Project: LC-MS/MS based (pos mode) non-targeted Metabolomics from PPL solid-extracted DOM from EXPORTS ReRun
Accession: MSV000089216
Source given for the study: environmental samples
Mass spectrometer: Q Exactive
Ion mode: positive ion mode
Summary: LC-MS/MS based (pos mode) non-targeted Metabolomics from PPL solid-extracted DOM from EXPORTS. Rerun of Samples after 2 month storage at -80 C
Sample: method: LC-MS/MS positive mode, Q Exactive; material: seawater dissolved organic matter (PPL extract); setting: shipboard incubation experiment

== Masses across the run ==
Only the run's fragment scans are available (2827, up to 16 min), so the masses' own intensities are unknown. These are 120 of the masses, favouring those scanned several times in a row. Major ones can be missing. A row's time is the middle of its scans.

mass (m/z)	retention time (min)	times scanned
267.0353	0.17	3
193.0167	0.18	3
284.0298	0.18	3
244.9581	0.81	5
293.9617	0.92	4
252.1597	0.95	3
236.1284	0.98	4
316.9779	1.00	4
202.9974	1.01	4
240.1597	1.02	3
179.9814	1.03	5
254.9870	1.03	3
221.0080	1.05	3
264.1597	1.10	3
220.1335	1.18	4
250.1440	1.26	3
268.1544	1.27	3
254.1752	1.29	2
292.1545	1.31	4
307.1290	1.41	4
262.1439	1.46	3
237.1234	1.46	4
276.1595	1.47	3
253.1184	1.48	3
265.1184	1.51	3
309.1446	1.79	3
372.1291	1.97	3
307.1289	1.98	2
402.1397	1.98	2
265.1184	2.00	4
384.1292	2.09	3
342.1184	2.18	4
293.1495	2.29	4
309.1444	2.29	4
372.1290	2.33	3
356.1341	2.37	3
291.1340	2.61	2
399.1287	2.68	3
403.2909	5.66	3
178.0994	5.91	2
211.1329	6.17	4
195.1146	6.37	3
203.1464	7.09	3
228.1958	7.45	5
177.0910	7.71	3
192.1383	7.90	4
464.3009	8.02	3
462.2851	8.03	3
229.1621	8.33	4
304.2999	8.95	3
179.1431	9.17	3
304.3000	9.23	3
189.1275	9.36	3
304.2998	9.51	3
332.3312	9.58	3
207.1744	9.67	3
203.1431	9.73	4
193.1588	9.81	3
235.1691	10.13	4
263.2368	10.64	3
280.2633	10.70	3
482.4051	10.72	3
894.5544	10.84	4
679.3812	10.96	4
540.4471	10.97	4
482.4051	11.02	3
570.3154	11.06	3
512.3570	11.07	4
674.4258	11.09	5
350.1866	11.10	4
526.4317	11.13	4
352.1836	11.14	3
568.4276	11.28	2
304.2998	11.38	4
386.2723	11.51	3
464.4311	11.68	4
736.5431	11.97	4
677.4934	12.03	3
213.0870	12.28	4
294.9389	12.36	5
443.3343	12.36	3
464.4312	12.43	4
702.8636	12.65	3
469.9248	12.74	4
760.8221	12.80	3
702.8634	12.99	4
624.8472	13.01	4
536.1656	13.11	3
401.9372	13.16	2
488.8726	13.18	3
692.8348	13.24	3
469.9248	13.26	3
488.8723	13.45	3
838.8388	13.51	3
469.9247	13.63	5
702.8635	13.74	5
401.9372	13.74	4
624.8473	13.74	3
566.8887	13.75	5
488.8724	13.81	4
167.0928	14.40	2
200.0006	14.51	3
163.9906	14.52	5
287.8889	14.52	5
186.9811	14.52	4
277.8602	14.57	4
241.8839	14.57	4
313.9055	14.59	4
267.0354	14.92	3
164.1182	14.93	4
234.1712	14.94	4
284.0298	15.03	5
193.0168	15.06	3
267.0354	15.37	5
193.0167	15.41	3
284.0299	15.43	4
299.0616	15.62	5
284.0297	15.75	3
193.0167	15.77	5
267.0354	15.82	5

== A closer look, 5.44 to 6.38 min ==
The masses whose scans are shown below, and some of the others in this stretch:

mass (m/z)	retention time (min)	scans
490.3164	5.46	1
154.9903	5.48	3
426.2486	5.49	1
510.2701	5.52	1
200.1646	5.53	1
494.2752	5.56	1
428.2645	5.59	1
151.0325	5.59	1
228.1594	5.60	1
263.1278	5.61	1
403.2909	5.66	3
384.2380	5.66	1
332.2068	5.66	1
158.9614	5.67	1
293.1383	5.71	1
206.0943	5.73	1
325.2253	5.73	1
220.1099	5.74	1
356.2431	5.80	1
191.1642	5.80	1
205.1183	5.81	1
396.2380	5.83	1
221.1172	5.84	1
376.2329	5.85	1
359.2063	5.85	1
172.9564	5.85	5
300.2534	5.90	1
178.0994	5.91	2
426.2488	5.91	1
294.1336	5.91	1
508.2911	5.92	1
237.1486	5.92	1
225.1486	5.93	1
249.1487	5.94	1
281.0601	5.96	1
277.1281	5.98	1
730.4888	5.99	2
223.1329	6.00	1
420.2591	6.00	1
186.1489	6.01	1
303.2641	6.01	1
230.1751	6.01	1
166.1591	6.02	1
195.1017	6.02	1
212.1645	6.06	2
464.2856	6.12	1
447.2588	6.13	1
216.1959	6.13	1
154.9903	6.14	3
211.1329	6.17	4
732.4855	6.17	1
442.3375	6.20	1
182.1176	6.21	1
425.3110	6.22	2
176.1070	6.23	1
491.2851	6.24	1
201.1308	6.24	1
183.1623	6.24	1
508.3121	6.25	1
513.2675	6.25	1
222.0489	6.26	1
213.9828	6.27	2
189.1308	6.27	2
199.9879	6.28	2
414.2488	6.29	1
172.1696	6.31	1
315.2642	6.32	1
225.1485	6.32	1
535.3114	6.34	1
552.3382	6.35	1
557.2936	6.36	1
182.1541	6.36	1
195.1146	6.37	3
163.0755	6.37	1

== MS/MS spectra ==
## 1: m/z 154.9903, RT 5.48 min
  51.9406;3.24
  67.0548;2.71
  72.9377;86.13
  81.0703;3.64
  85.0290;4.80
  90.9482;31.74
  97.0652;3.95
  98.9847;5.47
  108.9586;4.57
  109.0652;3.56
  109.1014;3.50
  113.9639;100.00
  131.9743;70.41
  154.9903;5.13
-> Likely inorganic or metal-containing ion. (p = 0.80)

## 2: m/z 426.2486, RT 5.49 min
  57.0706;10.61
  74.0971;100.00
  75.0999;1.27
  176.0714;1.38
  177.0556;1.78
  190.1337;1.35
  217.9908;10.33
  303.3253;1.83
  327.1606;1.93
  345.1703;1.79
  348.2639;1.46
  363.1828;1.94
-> Fragments with one fitting formula: 74.0971 C4H12N+. Candidate ion formulas, none certain: C22H36NO7+, score 0.56. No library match.

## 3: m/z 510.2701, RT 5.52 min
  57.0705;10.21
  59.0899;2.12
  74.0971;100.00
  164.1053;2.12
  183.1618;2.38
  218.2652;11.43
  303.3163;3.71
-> Best ion formula, uncertain: C26H40NO9+. (p = 0.59)

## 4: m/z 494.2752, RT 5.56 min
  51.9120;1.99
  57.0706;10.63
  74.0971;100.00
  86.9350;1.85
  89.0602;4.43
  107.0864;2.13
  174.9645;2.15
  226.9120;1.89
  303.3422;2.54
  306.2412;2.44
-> Best ion formula, uncertain: C26H40NO8+. This scan alone may not settle the call. (p = 0.87)

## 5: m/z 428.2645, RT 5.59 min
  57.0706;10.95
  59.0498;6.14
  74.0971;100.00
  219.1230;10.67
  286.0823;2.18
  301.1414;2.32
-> Best ion formula, uncertain: C22H38NO7+. (p = 0.57)

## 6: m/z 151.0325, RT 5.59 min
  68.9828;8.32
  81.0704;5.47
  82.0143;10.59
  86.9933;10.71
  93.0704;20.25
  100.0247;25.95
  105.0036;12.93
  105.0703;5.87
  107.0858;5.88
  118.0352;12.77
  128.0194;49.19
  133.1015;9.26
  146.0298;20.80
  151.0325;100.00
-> Best ion formula, uncertain: C7H7N2S+. This spectrum alone may not be enough to confirm it. Much of the strong signal is not assigned to this ion.

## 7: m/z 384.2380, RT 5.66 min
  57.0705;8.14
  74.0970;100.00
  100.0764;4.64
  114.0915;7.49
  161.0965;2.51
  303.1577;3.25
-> Best ion formula, uncertain: C20H34NO6+. This ion alone may not settle the call. (p = 0.55)

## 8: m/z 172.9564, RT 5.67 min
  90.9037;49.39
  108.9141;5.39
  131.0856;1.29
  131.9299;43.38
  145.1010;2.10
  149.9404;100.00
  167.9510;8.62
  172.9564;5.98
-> Likely inorganic or metal-containing ion. (p = 0.80)

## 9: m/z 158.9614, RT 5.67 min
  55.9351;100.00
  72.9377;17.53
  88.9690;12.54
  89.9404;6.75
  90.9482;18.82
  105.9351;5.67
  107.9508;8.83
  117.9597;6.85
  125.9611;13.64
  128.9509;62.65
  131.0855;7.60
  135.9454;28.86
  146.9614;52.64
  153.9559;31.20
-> Likely salt cluster ion. (p = 0.80)

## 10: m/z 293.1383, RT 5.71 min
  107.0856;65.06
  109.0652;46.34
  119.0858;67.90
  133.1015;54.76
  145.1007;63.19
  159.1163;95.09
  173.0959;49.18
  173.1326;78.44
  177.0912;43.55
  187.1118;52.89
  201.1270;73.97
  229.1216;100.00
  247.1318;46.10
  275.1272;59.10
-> Losses from the precursor: CH2O2 + H2O to 229.1216. Likely formula C16H20O5 ([M+H]+, ion C16H21O5+). (p = 0.79)

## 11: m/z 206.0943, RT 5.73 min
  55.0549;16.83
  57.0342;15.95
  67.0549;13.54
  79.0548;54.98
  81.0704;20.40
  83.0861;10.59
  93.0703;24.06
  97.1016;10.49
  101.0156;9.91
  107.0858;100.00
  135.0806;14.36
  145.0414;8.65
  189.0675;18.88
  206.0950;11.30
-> Losses from the precursor: NH3 to 189.0675. Likely formula C9H13ClO2 ([M+NH4]+, ion C9H17ClNO2+). (p = 0.88)

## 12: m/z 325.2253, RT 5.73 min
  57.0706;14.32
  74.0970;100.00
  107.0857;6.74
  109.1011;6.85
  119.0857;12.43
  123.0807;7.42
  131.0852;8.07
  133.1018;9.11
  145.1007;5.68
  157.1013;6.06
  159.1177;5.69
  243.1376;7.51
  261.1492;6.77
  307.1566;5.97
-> Fragments with one fitting formula: 133.1018 C10H13+, 123.0807 C8H11O+, 119.0857 C9H11+, 109.1011 C8H13+, 74.0970 C4H12N+. No formula scored well. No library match.

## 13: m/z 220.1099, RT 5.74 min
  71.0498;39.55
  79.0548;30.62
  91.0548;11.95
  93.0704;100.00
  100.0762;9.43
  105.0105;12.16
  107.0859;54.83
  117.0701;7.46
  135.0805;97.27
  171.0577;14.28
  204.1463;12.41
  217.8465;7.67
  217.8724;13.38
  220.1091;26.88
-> Best ion formula, uncertain: C11H19KNO+. This ion alone may not settle the call. (p = 0.52)

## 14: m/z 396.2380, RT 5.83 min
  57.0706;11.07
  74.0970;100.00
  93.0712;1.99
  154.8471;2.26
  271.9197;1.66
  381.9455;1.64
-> Best ion formula, uncertain: C21H34NO6+. (p = 0.83)

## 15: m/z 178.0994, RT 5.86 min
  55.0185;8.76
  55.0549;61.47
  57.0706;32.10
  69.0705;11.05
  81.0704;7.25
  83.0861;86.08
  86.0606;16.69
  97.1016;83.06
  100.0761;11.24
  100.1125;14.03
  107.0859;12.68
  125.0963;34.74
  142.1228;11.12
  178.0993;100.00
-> Losses from the precursor: HCl to 142.1228. Likely formula C8H16ClNO ([M+H]+, ion C8H17ClNO+). (p = 0.89).
Structure candidates for C8H16ClNO [M+H]+, most likely first: 34% 8-chlorooctanamide, NC(=O)CCCCCCCCl; 6% 3-chlorooctanamide, CCCCCC(Cl)CC(N)=O; 60% none of these

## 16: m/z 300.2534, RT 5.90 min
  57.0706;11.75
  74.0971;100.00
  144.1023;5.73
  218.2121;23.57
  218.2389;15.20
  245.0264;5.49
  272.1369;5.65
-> Likely formula C17H33NO3 ([M+H]+, ion C17H34NO3+). (p = 0.71)

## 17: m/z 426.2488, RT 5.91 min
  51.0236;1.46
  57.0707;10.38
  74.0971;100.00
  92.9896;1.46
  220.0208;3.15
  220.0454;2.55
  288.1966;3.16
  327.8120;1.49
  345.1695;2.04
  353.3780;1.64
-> Best ion formula, uncertain: C22H36NO7+. This scan alone may not settle the call. (p = 0.81)

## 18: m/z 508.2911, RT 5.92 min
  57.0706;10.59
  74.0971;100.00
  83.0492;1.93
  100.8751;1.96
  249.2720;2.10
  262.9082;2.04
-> Fragments with one fitting formula: 74.0971 C4H12N+. Candidate ion formulas, none certain: C27H42NO8+, score 0.40. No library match.

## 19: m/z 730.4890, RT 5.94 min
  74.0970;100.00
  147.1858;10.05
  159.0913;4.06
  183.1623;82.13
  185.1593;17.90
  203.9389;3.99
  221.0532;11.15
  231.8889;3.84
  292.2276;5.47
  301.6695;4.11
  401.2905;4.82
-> Fragments with one fitting formula: 74.0970 C4H12N+. Candidate ion formulas, none certain: C42H68NO9+, score 0.64. Top candidate: [M+H]+ of C42H67NO9. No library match.

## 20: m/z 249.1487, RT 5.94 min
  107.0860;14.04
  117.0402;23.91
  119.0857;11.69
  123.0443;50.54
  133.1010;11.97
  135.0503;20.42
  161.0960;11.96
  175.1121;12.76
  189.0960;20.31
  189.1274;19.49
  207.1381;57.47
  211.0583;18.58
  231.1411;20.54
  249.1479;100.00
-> Losses from the precursor: C2H2O to 207.1381, C2H4O2 to 189.1274. Likely formula C15H20O3 ([M+H]+, ion C15H21O3+). (p = 0.82)

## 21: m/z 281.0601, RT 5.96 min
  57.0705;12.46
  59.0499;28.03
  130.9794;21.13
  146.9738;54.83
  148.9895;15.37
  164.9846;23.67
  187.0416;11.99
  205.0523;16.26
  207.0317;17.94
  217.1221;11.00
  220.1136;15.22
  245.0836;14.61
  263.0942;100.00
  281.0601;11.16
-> Losses from the precursor: HCl to 245.0836. No formula scored well. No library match.

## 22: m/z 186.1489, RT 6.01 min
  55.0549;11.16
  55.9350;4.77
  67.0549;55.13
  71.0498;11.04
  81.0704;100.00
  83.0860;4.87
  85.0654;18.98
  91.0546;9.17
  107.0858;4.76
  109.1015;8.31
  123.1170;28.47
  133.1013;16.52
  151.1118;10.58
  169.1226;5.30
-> Losses from the precursor: H2O + NH3 to 151.1118. Likely formula C10H16O2 ([M+NH4]+, ion C10H20NO2+). (p = 0.78)

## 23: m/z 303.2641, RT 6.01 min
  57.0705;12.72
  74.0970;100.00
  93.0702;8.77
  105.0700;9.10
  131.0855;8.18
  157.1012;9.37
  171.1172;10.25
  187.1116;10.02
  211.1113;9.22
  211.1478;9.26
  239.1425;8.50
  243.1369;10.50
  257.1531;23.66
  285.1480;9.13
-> Best ion formula, uncertain: C16H35N2O3+. This scan alone may not settle the call. (p = 0.74)

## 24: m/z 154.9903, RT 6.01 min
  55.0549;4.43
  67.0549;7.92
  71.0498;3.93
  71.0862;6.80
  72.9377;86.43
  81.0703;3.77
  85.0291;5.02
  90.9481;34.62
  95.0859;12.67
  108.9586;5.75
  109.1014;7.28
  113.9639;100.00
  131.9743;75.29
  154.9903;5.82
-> Likely inorganic or metal-containing ion. (p = 0.80)

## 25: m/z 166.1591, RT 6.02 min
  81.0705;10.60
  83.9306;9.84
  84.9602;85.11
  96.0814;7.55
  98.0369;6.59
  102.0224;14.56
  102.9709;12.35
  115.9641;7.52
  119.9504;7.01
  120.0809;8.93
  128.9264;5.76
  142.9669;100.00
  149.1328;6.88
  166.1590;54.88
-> Best ion formula, uncertain: C11H20N+. This scan alone may not settle the call. Much of the strong signal is not assigned to this ion.

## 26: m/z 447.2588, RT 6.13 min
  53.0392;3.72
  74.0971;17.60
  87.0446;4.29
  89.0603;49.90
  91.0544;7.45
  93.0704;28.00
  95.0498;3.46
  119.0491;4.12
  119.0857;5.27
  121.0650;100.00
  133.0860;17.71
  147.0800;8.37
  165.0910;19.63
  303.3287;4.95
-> Tentatively OCCOCCOCCOCCOCCOCCOCCOCCOc1ccccc1 (C22H38O9, [M+H]+). (p = 0.63).
Structure candidates for C22H38O9 [M+H]+, most likely first: 63% OCCOCCOCCOCCOCCOCCOCCOCCOc1ccccc1; 37% none of these

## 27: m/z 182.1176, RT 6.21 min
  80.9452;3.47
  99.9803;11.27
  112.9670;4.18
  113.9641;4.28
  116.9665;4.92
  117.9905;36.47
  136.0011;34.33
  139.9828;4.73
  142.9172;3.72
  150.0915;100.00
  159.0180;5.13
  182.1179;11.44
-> Losses from the precursor: CH4O to 150.0915. Likely formula C10H15NO2 ([M+H]+, ion C10H16NO2+). (p = 0.87)

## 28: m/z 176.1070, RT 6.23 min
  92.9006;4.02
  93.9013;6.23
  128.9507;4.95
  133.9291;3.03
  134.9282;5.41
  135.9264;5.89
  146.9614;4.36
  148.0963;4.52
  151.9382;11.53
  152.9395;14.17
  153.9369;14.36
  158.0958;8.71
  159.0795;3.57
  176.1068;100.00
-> Losses from the precursor: H2O to 158.0958. Best ion formula, uncertain: C11H14NO+.

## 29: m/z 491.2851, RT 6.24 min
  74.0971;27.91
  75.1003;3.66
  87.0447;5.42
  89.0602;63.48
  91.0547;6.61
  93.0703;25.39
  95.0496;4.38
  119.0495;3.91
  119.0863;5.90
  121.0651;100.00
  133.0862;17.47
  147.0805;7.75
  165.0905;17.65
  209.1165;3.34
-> Likely OCCOCCOCCOCCOCCOCCOCCOCCOCCOc1ccccc1 (C24H42O10, [M+H]+). (p = 0.74).
Structure candidates for C24H42O10 [M+H]+, most likely first: 74% OCCOCCOCCOCCOCCOCCOCCOCCOCCOc1ccccc1; 26% none of these

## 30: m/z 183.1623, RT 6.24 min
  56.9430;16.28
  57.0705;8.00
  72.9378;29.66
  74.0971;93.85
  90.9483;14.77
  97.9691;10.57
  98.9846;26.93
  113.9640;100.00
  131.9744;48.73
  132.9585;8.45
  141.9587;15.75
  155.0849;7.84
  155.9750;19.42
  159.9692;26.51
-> Fragments with one fitting formula: 74.0971 C4H12N+. No formula scored well. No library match.

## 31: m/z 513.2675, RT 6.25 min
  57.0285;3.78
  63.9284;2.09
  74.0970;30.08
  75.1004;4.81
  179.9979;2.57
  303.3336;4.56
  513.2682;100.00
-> Appears at about the same time as scan 29, and together they fit one molecule, C24H42O10, as [M+H]+ there and [M+Na]+ here. The ion is then C24H42NaO10+.

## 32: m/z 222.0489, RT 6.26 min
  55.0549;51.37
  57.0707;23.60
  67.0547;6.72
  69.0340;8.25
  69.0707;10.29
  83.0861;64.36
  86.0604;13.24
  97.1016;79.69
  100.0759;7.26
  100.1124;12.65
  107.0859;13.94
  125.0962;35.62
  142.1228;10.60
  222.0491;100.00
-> Best ion formula, uncertain: C8H17BrNO+. (p = 0.65).
Structure candidates for C8H16BrNO [M+H]+, most likely first: 6% CCCCCC(Br)CC(N)=O (in silico); 4% 8-bromooctanamide, NC(=O)CCCCCCCBr; 90% none of these

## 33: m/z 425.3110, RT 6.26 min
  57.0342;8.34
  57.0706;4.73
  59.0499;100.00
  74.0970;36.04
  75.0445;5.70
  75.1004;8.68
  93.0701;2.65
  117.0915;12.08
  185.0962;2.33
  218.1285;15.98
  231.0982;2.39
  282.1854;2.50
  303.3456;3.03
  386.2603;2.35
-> Tentatively CC(O)COCC(C)OCC(C)OCC(C)OCC(C)OCC(C)OCC(C)O or a related isomer (C21H44O8, [M+H]+). (p = 0.52) Class: Organooxygen compounds.

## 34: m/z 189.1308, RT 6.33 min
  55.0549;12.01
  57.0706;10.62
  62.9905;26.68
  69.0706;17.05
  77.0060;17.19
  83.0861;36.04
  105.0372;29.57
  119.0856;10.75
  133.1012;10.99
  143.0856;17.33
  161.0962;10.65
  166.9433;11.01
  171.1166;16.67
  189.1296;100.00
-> Fragments with one fitting formula: 83.0861 C6H11+. Candidate ion formulas, none certain: C10H21OS+, score 0.59. Top candidate: [M+H]+ of C10H20OS. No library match.

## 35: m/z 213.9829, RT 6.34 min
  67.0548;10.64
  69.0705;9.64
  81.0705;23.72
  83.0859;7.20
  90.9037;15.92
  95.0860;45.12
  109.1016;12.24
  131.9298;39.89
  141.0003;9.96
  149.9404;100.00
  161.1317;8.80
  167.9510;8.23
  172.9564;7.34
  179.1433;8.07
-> Likely iron adduct ion: FeC6H9N3Cl+. (p = 0.67)

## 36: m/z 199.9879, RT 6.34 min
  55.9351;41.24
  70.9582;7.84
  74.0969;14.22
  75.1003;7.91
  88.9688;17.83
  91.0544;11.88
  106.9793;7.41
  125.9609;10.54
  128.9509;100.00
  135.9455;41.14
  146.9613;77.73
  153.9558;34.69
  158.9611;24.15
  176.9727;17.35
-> Likely inorganic or metal-containing ion. (p = 0.80)

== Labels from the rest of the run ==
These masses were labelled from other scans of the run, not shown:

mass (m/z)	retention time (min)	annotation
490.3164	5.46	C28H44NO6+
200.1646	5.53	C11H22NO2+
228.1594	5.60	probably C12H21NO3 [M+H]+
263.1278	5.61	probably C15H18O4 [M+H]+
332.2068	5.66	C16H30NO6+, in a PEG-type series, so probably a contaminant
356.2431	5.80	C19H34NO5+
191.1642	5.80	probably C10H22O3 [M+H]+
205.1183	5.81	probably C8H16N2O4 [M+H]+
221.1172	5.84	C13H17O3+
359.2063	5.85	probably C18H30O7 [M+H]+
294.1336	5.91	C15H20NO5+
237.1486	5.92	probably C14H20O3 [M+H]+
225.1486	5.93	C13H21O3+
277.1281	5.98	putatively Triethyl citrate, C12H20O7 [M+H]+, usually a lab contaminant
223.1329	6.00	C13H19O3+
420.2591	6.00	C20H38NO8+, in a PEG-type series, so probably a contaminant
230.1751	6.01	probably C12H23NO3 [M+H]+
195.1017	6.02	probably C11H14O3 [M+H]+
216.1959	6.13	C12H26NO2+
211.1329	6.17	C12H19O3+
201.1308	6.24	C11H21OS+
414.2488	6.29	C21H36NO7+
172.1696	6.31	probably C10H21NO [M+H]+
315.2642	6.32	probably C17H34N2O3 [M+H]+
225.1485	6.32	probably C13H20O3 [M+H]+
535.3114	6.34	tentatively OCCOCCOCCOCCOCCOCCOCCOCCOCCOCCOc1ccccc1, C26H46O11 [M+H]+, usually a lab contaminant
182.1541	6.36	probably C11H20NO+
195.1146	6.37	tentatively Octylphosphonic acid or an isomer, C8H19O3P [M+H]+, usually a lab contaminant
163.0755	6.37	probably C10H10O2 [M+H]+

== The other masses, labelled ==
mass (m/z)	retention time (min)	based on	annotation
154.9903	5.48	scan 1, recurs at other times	probably an inorganic or metal-containing ion (perhaps background, or a peak's tail)
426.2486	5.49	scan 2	unknown
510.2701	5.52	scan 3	tentatively C26H40NO9+
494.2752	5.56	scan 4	tentatively C26H40NO8+
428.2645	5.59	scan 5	tentatively C22H38NO7+
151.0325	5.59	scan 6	tentatively C7H7N2S+ (the spectrum may be mixed)
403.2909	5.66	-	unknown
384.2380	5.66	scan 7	tentatively C20H34NO6+
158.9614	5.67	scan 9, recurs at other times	probably a salt cluster ion (perhaps background, or a peak's tail)
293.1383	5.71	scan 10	probably C16H20O5 [M+H]+
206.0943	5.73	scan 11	probably C9H13ClO2 [M+NH4]+
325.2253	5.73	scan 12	unknown
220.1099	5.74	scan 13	tentatively C11H19KNO+
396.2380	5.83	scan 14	tentatively C21H34NO6+
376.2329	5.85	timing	probably [M+NH4]+ of the molecule that gives 359.2063 (C18H30O7)
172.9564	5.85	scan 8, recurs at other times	probably an inorganic or metal-containing ion (perhaps background, or a peak's tail)
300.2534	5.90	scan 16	probably C17H33NO3 [M+H]+
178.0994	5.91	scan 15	probably C8H16ClNO [M+H]+
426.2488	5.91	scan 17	tentatively C22H36NO7+
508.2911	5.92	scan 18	unknown
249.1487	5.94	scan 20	probably C15H20O3 [M+H]+
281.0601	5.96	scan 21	unknown
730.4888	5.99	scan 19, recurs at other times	unknown (perhaps background, or a peak's tail)
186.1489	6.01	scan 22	probably C10H16O2 [M+NH4]+
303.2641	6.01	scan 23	tentatively C16H35N2O3+
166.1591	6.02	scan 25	tentatively C11H20N+ (the spectrum may be mixed)
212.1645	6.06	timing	probably [M+H-H2O]+ of the molecule that gives 230.1751 (C12H23NO3)
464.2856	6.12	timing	probably [M+NH4]+ of the molecule that gives 447.2588 (tentatively OCCOCCOCCOCCOCCOCCOCCOCCOc1ccccc1), usually a lab contaminant
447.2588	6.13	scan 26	tentatively OCCOCCOCCOCCOCCOCCOCCOCCOc1ccccc1, C22H38O9 [M+H]+, usually a lab contaminant
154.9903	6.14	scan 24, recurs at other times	probably an inorganic or metal-containing ion (perhaps background, or a peak's tail)
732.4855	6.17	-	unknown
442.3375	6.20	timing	probably [M+NH4]+ of the molecule that gives 425.3110 (tentatively CC(O)COCC(C)OCC(C)OCC(C)OCC(C)OCC(C)OCC(C)O or an isomer), usually a lab contaminant
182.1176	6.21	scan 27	probably C10H15NO2 [M+H]+
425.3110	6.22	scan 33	tentatively CC(O)COCC(C)OCC(C)OCC(C)OCC(C)OCC(C)OCC(C)O or an isomer, C21H44O8 [M+H]+, usually a lab contaminant
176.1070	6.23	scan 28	tentatively C11H14NO+
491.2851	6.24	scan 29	likely OCCOCCOCCOCCOCCOCCOCCOCCOCCOc1ccccc1, C24H42O10 [M+H]+, usually a lab contaminant
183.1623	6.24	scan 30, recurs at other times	unknown (perhaps background, or a peak's tail)
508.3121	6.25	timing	probably [M+NH4]+ of the molecule that gives 491.2851 (likely OCCOCCOCCOCCOCCOCCOCCOCCOCCOc1ccccc1), usually a lab contaminant
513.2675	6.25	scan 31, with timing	probably [M+Na]+ of the molecule that gives 491.2851 (likely OCCOCCOCCOCCOCCOCCOCCOCCOCCOc1ccccc1), usually a lab contaminant
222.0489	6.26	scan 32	tentatively C8H17BrNO+
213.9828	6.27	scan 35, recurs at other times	probably an iron adduct ion (perhaps background, or a peak's tail)
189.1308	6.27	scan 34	unknown
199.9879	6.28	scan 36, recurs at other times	probably an inorganic or metal-containing ion (perhaps background, or a peak's tail)
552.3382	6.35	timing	probably [M+NH4]+ of the molecule that gives 535.3114 (tentatively OCCOCCOCCOCCOCCOCCOCCOCCOCCOCCOc1ccccc1), usually a lab contaminant
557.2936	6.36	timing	probably [M+Na]+ of the molecule that gives 535.3114 (tentatively OCCOCCOCCOCCOCCOCCOCCOCCOCCOCCOc1ccccc1), usually a lab contaminant

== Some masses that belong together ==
- At 5.85 min, 2 masses probably come from one molecule, C18H30O7: 359.2063 [M+H]+ and 376.2329 [M+NH4]+.
- At 6.01 min, 2 masses probably come from one molecule, C12H23NO3: 230.1751 [M+H]+ and 212.1645 [M+H-H2O]+.
- At 6.13 min, 2 masses probably come from one molecule, tentatively OCCOCCOCCOCCOCCOCCOCCOCCOc1ccccc1 (C22H38O9), usually a lab contaminant: 447.2588 [M+H]+ and 464.2856 [M+NH4]+.
- At 6.22 min, 2 masses probably come from one molecule, tentatively CC(O)COCC(C)OCC(C)OCC(C)OCC(C)OCC(C)OCC(C)O or an isomer (C21H44O8), usually a lab contaminant: 425.3110 [M+H]+ and 442.3375 [M+NH4]+.
- At 6.24 min, 3 masses probably come from one molecule, likely OCCOCCOCCOCCOCCOCCOCCOCCOCCOc1ccccc1 (C24H42O10), usually a lab contaminant: 491.2851 [M+H]+, 513.2675 [M+Na]+ and 508.3121 [M+NH4]+.
- At 6.34 min, 3 masses probably come from one molecule, tentatively OCCOCCOCCOCCOCCOCCOCCOCCOCCOCCOc1ccccc1 (C26H46O11), usually a lab contaminant: 535.3114 [M+H]+, 557.2936 [M+Na]+ and 552.3382 [M+NH4]+.